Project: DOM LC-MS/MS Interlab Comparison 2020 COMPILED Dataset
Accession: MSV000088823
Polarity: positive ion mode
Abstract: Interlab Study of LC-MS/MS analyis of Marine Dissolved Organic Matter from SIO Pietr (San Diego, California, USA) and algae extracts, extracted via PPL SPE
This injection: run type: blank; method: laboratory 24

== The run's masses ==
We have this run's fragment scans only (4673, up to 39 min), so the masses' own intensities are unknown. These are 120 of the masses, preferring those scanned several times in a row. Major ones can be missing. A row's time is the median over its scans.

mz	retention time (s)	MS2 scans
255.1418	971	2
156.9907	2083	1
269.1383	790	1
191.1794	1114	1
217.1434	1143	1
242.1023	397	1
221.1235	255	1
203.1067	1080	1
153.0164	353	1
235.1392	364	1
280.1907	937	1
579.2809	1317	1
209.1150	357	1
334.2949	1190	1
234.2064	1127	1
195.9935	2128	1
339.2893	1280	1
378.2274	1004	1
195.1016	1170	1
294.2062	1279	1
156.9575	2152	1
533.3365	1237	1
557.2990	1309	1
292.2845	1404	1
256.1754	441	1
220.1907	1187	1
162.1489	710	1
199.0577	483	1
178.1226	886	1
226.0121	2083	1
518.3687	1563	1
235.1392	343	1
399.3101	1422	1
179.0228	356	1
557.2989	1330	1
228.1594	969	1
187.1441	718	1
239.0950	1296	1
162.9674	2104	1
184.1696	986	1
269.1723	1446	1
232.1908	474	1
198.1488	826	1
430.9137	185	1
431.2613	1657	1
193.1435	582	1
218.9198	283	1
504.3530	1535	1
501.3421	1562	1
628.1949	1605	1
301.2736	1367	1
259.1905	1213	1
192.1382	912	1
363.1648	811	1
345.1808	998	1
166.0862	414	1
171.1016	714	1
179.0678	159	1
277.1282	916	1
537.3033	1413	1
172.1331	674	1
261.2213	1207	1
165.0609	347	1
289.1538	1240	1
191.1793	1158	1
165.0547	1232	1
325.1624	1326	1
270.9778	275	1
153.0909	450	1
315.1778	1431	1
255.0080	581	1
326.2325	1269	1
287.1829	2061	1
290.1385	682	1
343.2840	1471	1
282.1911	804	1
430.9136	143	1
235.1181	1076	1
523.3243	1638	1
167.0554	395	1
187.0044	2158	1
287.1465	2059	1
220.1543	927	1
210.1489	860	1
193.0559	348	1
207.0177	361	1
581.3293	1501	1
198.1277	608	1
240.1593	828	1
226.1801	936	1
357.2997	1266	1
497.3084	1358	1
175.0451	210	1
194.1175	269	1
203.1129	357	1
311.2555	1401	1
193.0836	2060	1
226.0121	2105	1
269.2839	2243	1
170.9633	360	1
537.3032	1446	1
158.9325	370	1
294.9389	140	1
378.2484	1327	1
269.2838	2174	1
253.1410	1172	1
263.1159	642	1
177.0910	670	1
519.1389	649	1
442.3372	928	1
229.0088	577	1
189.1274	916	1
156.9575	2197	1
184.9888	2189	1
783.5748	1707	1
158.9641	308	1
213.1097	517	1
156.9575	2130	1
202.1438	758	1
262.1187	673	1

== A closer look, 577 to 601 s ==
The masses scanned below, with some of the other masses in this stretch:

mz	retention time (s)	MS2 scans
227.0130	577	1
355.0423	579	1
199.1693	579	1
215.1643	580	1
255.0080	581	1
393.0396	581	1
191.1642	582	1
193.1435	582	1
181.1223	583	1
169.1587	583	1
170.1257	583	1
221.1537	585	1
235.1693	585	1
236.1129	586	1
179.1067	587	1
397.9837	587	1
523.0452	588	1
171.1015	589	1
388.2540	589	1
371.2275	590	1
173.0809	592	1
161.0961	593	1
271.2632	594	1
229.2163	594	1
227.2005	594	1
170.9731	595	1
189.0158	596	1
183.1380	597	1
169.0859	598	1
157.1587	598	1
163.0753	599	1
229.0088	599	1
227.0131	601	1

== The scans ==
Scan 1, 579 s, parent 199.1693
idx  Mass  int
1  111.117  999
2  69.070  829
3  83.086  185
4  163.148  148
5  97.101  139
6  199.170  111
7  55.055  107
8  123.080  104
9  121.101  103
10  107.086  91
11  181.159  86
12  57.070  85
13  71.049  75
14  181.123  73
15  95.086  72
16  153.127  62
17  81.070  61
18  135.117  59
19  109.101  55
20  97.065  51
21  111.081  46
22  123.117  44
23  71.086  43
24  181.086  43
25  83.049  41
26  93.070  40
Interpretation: Likely formula C12H22O2 ([M+H]+, ion C12H23O2+). Confidence 0.84.
Peak assignments:
  199.170 C12H23O2+ (precursor)
  181.159 C12H21O+
  163.148 C12H19+
  153.127 C10H17O+
  135.117 C10H15+
  123.117 C9H15+
  121.101 C9H13+
  111.117 C8H15+
  111.081 C7H11O+
  109.101 C8H13+
  107.086 C8H11+
  97.101 C7H13+
  97.065 C6H9O+
  95.086 C7H11+
  93.070 C7H9+
  83.086 C6H11+
  83.049 C5H7O+
  81.070 C6H9+
  71.086 C5H11+
  71.049 C4H7O+
  69.070 C5H9+
  57.070 C4H9+
  55.055 C4H7+

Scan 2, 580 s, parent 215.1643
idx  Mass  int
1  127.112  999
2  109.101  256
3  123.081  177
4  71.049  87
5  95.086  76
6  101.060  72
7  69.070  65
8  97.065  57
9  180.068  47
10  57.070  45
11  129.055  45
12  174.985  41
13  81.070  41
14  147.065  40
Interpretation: The ion is C12H23O3+. Confidence 0.99.
Peak assignments:
  129.055 C6H9O3+
  127.112 C8H15O+
  109.101 C8H13+
  101.060 C5H9O2+
  97.065 C6H9O+
  95.086 C7H11+
  81.070 C6H9+
  71.049 C4H7O+
  69.070 C5H9+
  57.070 C4H9+

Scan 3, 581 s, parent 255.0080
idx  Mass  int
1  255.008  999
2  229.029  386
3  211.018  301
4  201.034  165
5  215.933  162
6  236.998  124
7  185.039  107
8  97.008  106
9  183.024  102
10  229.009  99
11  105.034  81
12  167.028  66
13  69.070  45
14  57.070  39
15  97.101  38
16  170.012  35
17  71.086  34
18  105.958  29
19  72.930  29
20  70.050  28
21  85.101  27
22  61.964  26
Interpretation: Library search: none. No confident formula. Neutral losses: H2O to 236.998, CO2 to 211.018.

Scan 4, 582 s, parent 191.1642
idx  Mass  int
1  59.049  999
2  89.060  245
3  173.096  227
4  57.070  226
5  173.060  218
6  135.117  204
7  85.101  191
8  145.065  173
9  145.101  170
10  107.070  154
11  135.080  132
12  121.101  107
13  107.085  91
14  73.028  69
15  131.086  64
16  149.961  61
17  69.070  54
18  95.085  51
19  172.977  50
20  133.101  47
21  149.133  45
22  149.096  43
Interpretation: Likely formula C10H22O3 ([M+H]+, ion C10H23O3+). Confidence 0.95.
Peak assignments:
  121.101 C9H13+
  107.085 C8H11+
  107.070 C4H11O3+
  95.085 C7H11+
  89.060 C4H9O2+
  85.101 C6H13+
  73.028 C3H5O2+
  69.070 C5H9+
  59.049 C3H7O+
  57.070 C4H9+

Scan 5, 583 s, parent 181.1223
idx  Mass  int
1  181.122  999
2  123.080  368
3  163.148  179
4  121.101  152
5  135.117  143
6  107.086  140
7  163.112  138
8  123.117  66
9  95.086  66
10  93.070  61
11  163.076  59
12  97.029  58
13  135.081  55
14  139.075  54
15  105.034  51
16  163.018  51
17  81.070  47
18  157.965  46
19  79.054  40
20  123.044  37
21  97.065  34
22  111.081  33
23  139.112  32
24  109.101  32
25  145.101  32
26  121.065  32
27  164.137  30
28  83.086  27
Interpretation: The ion is C11H17O2+. Confidence 1.00.
Ranked candidates for C11H16O2 [M+H]+:
  Dihydroactinidiolide, CC1(C)CCCC2(C)OC(=O)C=C12, p=0.10
  CC1=C(C)C2(C)CC(=O)OC2(C)C1, p=0.04
  not listed, p=0.86
Peak assignments:
  181.122 C11H17O2+ (precursor)
  163.112 C11H15O+
  145.101 C11H13+
  139.112 C9H15O+
  139.075 C8H11O2+
  135.117 C10H15+
  135.081 C9H11O+
  123.117 C9H15+
  123.080 C8H11O+
  123.044 C7H7O2+
  121.101 C9H13+
  121.065 C8H9O+
  111.081 C7H11O+
  109.101 C8H13+
  107.086 C8H11+
  97.065 C6H9O+
  97.029 C5H5O2+
  95.086 C7H11+
  93.070 C7H9+
  83.086 C6H11+
  81.070 C6H9+
  79.054 C6H7+

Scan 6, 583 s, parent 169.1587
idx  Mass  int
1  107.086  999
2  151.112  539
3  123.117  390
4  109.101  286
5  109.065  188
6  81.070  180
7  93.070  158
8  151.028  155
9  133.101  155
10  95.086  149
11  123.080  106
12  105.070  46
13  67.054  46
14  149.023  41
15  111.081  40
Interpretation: Likely formula C11H20O ([M+H]+, ion C11H21O+). Confidence 0.90.
Peak assignments:
  123.117 C9H15+
  111.081 C7H11O+
  109.101 C8H13+
  107.086 C8H11+
  95.086 C7H11+
  81.070 C6H9+
  67.054 C5H7+

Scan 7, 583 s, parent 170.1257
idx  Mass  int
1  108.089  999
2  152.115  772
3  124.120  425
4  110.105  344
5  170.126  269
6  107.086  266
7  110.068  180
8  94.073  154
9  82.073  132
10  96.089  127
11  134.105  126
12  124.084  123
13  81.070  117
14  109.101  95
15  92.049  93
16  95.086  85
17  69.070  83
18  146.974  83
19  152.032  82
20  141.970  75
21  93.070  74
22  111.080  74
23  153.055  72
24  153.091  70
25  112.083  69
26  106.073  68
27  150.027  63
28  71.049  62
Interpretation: The ion is C10H17O2+. What was isolated is the M+1 isotope of that ion.

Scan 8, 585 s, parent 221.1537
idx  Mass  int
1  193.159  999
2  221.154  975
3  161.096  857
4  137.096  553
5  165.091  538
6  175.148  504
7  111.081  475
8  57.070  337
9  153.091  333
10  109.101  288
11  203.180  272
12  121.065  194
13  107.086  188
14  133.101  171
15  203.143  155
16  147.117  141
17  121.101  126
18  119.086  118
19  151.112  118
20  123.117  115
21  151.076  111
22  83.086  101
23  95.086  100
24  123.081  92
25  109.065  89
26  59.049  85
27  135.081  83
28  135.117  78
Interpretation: Likely formula C14H20O2 ([M+H]+, ion C14H21O2+). Confidence 0.79.
Ranked candidates for C14H20O2 [M+H]+:
  2,6-Di-tert-butyl-1,4-benzoquinone, CC(C)(C)C1=CC(=O)C=C(C(C)(C)C)C1=O, p=0.16
  3,5-Di-tert-butyl-o-benzoquinone, CC(C)(C)C1=CC(=O)C(=O)C(C(C)(C)C)=C1, p=0.07
  CC(C)(C)C1=CC(=O)C(C(C)(C)C)=CC1=O, p=0.05
  not listed, p=0.72
Peak assignments:
  221.154 C14H21O2+ (precursor)
  203.143 C14H19O+
  193.159 C13H21O+
  175.148 C13H19+
  165.091 C10H13O2+
  161.096 C11H13O+
  153.091 C9H13O2+
  151.112 C10H15O+
  151.076 C9H11O2+
  147.117 C11H15+
  137.096 C9H13O+
  135.117 C10H15+
  135.081 C9H11O+
  133.101 C10H13+
  123.117 C9H15+
  123.081 C8H11O+
  121.101 C9H13+
  121.065 C8H9O+
  119.086 C9H11+
  111.081 C7H11O+
  109.101 C8H13+
  109.065 C7H9O+
  107.086 C8H11+
  95.086 C7H11+
  83.086 C6H11+
  59.049 C3H7O+
  57.070 C4H9+

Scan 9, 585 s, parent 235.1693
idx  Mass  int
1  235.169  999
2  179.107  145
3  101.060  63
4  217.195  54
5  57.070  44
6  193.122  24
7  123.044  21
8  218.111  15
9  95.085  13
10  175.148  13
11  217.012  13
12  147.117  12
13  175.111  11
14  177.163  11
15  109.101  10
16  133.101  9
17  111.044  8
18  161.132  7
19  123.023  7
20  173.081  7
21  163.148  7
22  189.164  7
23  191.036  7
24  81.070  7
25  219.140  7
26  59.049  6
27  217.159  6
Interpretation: Likely formula C15H22O2 ([M+H]+, ion C15H23O2+). Confidence 0.97.
Peak assignments:
  235.169 C15H23O2+ (precursor)
  217.159 C15H21O+
  193.122 C12H17O2+
  189.164 C14H21+
  179.107 C11H15O2+
  177.163 C13H21+
  175.148 C13H19+
  175.111 C12H15O+
  163.148 C12H19+
  161.132 C12H17+
  147.117 C11H15+
  133.101 C10H13+
  123.044 C7H7O2+
  111.044 C6H7O2+
  109.101 C8H13+
  101.060 C5H9O2+
  95.085 C7H11+
  81.070 C6H9+
  59.049 C3H7O+
  57.070 C4H9+

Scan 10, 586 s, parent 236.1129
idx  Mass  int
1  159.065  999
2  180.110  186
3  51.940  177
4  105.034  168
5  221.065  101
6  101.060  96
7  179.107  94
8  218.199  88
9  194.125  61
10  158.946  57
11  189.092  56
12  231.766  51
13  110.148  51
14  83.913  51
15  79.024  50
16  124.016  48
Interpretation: Tentatively triacetin, CC(=O)OCC(COC(C)=O)OC(C)=O (C9H14O6, [M+NH4]+). This scan alone may not settle the call. Confidence 0.52.
Ranked candidates for C9H14O6 [M+NH4]+:
  triacetin, CC(=O)OCC(COC(C)=O)OC(C)=O, p=0.52
  1,1-diacetyloxypropan-2-yl acetate, CC(=O)OC(C)C(OC(C)=O)OC(C)=O, p=0.18
  not listed, p=0.30
Peak assignments:
  159.065 C7H11O4+
  105.034 C7H5O+
  101.060 C5H9O2+

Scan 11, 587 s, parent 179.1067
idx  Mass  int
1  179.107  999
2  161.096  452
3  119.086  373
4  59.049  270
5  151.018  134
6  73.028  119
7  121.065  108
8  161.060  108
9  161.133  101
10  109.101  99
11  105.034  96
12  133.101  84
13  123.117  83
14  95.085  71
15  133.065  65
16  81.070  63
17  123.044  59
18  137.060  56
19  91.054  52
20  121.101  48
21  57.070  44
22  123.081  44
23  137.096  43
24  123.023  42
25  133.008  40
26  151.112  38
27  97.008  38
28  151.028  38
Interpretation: The ion is C11H15O2+. Confidence 1.00.
Peak assignments:
  179.107 C11H15O2+ (precursor)
  161.096 C11H13O+
  151.112 C10H15O+
  137.096 C9H13O+
  137.060 C8H9O2+
  133.101 C10H13+
  133.065 C9H9O+
  123.117 C9H15+
  123.081 C8H11O+
  123.044 C7H7O2+
  121.101 C9H13+
  121.065 C8H9O+
  119.086 C9H11+
  109.101 C8H13+
  105.034 C7H5O+
  95.085 C7H11+
  91.054 C7H7+
  81.070 C6H9+
  73.028 C3H5O2+
  59.049 C3H7O+
  57.070 C4H9+

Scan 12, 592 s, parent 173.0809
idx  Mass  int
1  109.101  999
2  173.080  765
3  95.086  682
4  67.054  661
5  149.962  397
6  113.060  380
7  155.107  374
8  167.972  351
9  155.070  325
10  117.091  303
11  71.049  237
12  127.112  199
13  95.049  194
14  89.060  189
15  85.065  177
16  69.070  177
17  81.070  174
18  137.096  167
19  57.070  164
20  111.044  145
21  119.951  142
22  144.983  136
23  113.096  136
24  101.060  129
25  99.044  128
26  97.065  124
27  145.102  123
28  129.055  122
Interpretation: The ion is C8H13O4+. Confidence 0.99.
Peak assignments:
  173.080 C8H13O4+ (precursor)
  155.070 C8H11O3+
  129.055 C6H9O3+
  117.091 C6H13O2+
  113.060 C6H9O2+
  111.044 C6H7O2+
  101.060 C5H9O2+
  99.044 C5H7O2+
  97.065 C6H9O+
  95.086 C7H11+
  95.049 C6H7O+
  89.060 C4H9O2+
  85.065 C5H9O+
  81.070 C6H9+
  71.049 C4H7O+
  69.070 C5H9+
  67.054 C5H7+
  57.070 C4H9+

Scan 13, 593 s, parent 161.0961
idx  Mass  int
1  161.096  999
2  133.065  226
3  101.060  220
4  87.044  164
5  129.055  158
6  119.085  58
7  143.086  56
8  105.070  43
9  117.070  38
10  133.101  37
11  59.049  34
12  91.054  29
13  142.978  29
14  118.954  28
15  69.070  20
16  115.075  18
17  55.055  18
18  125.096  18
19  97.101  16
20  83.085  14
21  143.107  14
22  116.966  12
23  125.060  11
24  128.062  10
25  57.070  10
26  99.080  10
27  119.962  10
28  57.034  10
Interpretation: The ion is C11H13O+.

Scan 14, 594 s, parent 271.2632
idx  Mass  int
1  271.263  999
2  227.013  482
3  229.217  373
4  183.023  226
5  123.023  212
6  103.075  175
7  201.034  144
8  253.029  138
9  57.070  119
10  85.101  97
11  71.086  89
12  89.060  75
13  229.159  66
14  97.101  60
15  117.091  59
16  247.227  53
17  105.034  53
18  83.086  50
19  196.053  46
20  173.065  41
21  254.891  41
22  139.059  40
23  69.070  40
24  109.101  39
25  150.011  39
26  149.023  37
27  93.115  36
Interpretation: Best ion formula, uncertain: C17H35O2+.

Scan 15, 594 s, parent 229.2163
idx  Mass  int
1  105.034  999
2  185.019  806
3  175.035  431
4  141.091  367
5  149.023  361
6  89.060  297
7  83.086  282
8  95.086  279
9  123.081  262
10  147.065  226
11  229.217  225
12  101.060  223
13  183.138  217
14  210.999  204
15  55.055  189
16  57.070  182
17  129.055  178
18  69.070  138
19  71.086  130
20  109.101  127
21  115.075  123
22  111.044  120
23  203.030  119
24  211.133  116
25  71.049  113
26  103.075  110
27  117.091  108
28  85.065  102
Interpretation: Best ion formula, uncertain: C14H29O2+.

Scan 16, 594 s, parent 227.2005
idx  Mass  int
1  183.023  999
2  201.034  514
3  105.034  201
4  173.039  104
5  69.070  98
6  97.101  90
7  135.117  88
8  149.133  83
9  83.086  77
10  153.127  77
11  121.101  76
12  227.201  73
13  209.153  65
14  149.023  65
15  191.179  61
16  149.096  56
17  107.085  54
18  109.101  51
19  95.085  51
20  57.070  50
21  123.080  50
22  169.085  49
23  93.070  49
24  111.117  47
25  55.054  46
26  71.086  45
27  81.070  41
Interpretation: Best ion formula, uncertain: C14H27O2+. Some main peaks are unassigned, so the spectrum may be mixed.

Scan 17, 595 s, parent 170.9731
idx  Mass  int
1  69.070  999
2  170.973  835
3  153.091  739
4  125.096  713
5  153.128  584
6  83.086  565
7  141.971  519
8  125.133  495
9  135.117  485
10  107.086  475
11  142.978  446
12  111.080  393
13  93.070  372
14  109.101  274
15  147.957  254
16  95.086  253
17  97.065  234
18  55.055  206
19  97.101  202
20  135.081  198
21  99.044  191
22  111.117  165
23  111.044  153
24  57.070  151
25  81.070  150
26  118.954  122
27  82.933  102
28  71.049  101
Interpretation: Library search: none. No confident formula. Neutral losses: CO to 142.978.

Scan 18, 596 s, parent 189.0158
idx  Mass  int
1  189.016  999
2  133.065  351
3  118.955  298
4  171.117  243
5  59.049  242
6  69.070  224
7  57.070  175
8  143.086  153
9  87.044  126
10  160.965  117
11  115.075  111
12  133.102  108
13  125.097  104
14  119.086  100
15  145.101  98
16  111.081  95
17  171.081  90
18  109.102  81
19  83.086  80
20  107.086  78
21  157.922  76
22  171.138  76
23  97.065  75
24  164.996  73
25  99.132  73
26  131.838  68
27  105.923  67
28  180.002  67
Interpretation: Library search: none. No confident formula.

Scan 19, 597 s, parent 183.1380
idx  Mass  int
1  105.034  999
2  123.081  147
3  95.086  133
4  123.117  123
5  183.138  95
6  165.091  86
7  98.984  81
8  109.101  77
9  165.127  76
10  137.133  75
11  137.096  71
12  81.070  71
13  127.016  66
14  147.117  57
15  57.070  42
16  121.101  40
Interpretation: Likely formula C11H18O2 ([M+H]+, ion C11H19O2+). Some main peaks are unassigned, so the spectrum may be mixed.

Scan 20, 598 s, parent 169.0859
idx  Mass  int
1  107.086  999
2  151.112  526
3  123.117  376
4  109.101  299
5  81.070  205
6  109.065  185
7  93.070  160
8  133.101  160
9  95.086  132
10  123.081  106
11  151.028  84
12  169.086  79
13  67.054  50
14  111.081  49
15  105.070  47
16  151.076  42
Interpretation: Likely formula C9H12O3 ([M+H]+, ion C9H13O3+). Confidence 0.76.
Peak assignments:
  169.086 C9H13O3+ (precursor)
  151.076 C9H11O2+
  123.081 C8H11O+
  111.081 C7H11O+
  109.065 C7H9O+
  107.086 C8H11+
  105.070 C8H9+
  95.086 C7H11+
  93.070 C7H9+
  81.070 C6H9+
  67.054 C5H7+

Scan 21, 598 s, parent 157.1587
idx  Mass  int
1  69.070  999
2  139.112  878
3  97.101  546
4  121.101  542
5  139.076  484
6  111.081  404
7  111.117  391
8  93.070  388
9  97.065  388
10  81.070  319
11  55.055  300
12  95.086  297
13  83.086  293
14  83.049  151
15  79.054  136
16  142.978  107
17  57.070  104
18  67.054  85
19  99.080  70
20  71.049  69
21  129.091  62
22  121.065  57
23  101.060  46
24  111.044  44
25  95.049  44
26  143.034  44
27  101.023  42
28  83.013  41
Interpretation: Likely formula C10H20O ([M+H]+, ion C10H21O+).

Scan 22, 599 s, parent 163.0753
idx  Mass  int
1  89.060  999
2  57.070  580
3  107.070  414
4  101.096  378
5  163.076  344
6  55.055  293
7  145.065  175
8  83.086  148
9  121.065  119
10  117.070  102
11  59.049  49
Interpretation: The ion is C10H11O2+.

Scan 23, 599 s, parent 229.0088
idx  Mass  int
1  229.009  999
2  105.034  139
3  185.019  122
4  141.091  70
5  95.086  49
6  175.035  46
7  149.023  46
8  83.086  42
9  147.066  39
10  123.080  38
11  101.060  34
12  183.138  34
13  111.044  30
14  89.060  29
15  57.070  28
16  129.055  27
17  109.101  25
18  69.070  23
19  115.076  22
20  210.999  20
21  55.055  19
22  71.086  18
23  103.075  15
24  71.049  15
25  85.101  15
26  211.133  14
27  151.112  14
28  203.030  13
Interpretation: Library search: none. No confident formula. Neutral losses: H2O to 210.999, CO2 to 185.019.

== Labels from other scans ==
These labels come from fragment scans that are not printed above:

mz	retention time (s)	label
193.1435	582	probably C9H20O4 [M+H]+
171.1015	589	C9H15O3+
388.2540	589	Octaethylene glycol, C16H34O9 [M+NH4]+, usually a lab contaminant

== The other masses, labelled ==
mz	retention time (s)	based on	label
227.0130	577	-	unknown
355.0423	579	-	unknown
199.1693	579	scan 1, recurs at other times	probably C12H22O2 [M+H]+ (perhaps background, or a peak's tail)
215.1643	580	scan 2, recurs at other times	C12H23O3+ (perhaps background, or a peak's tail)
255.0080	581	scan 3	unknown
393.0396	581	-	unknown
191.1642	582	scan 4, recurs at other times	probably C10H22O3 [M+H]+ (perhaps background, or a peak's tail)
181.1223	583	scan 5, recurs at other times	C11H17O2+ (perhaps background, or a peak's tail)
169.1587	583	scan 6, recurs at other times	probably C11H20O [M+H]+ (perhaps background, or a peak's tail)
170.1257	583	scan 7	perhaps an isotope peak of C10H17O2+
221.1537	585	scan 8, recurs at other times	probably C14H20O2 [M+H]+ (perhaps background, or a peak's tail)
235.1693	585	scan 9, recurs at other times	probably C15H22O2 [M+H]+ (perhaps background, or a peak's tail)
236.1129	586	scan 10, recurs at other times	tentatively triacetin, C9H14O6 [M+NH4]+ (perhaps background, or a peak's tail)
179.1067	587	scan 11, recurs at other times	C11H15O2+ (perhaps background, or a peak's tail)
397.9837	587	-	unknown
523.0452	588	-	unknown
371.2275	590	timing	probably [M+H]+ of the molecule that gives 388.2540 (Octaethylene glycol), usually a lab contaminant
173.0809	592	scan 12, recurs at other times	C8H13O4+ (perhaps background, or a peak's tail)
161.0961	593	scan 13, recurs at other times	probably C11H13O+ (perhaps background, or a peak's tail)
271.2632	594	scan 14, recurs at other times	tentatively C17H35O2+ (perhaps background, or a peak's tail)
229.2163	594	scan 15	tentatively C14H29O2+
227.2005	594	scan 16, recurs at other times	tentatively C14H27O2+ (the spectrum may be mixed) (perhaps background, or a peak's tail)
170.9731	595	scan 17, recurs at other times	unknown (perhaps background, or a peak's tail)
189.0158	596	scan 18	unknown
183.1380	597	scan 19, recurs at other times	probably C11H18O2 [M+H]+ (the spectrum may be mixed) (perhaps background, or a peak's tail)
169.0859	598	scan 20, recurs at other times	probably C9H12O3 [M+H]+ (perhaps background, or a peak's tail)
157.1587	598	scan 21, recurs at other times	probably C10H20O [M+H]+ (perhaps background, or a peak's tail)
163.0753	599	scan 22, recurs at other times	probably C10H11O2+ (perhaps background, or a peak's tail)
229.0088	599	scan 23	unknown
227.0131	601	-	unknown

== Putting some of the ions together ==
- At 589 s, 2 masses probably come from one molecule, Octaethylene glycol (C16H34O9), usually a lab contaminant: 388.2540 [M+NH4]+ and 371.2275 [M+H]+.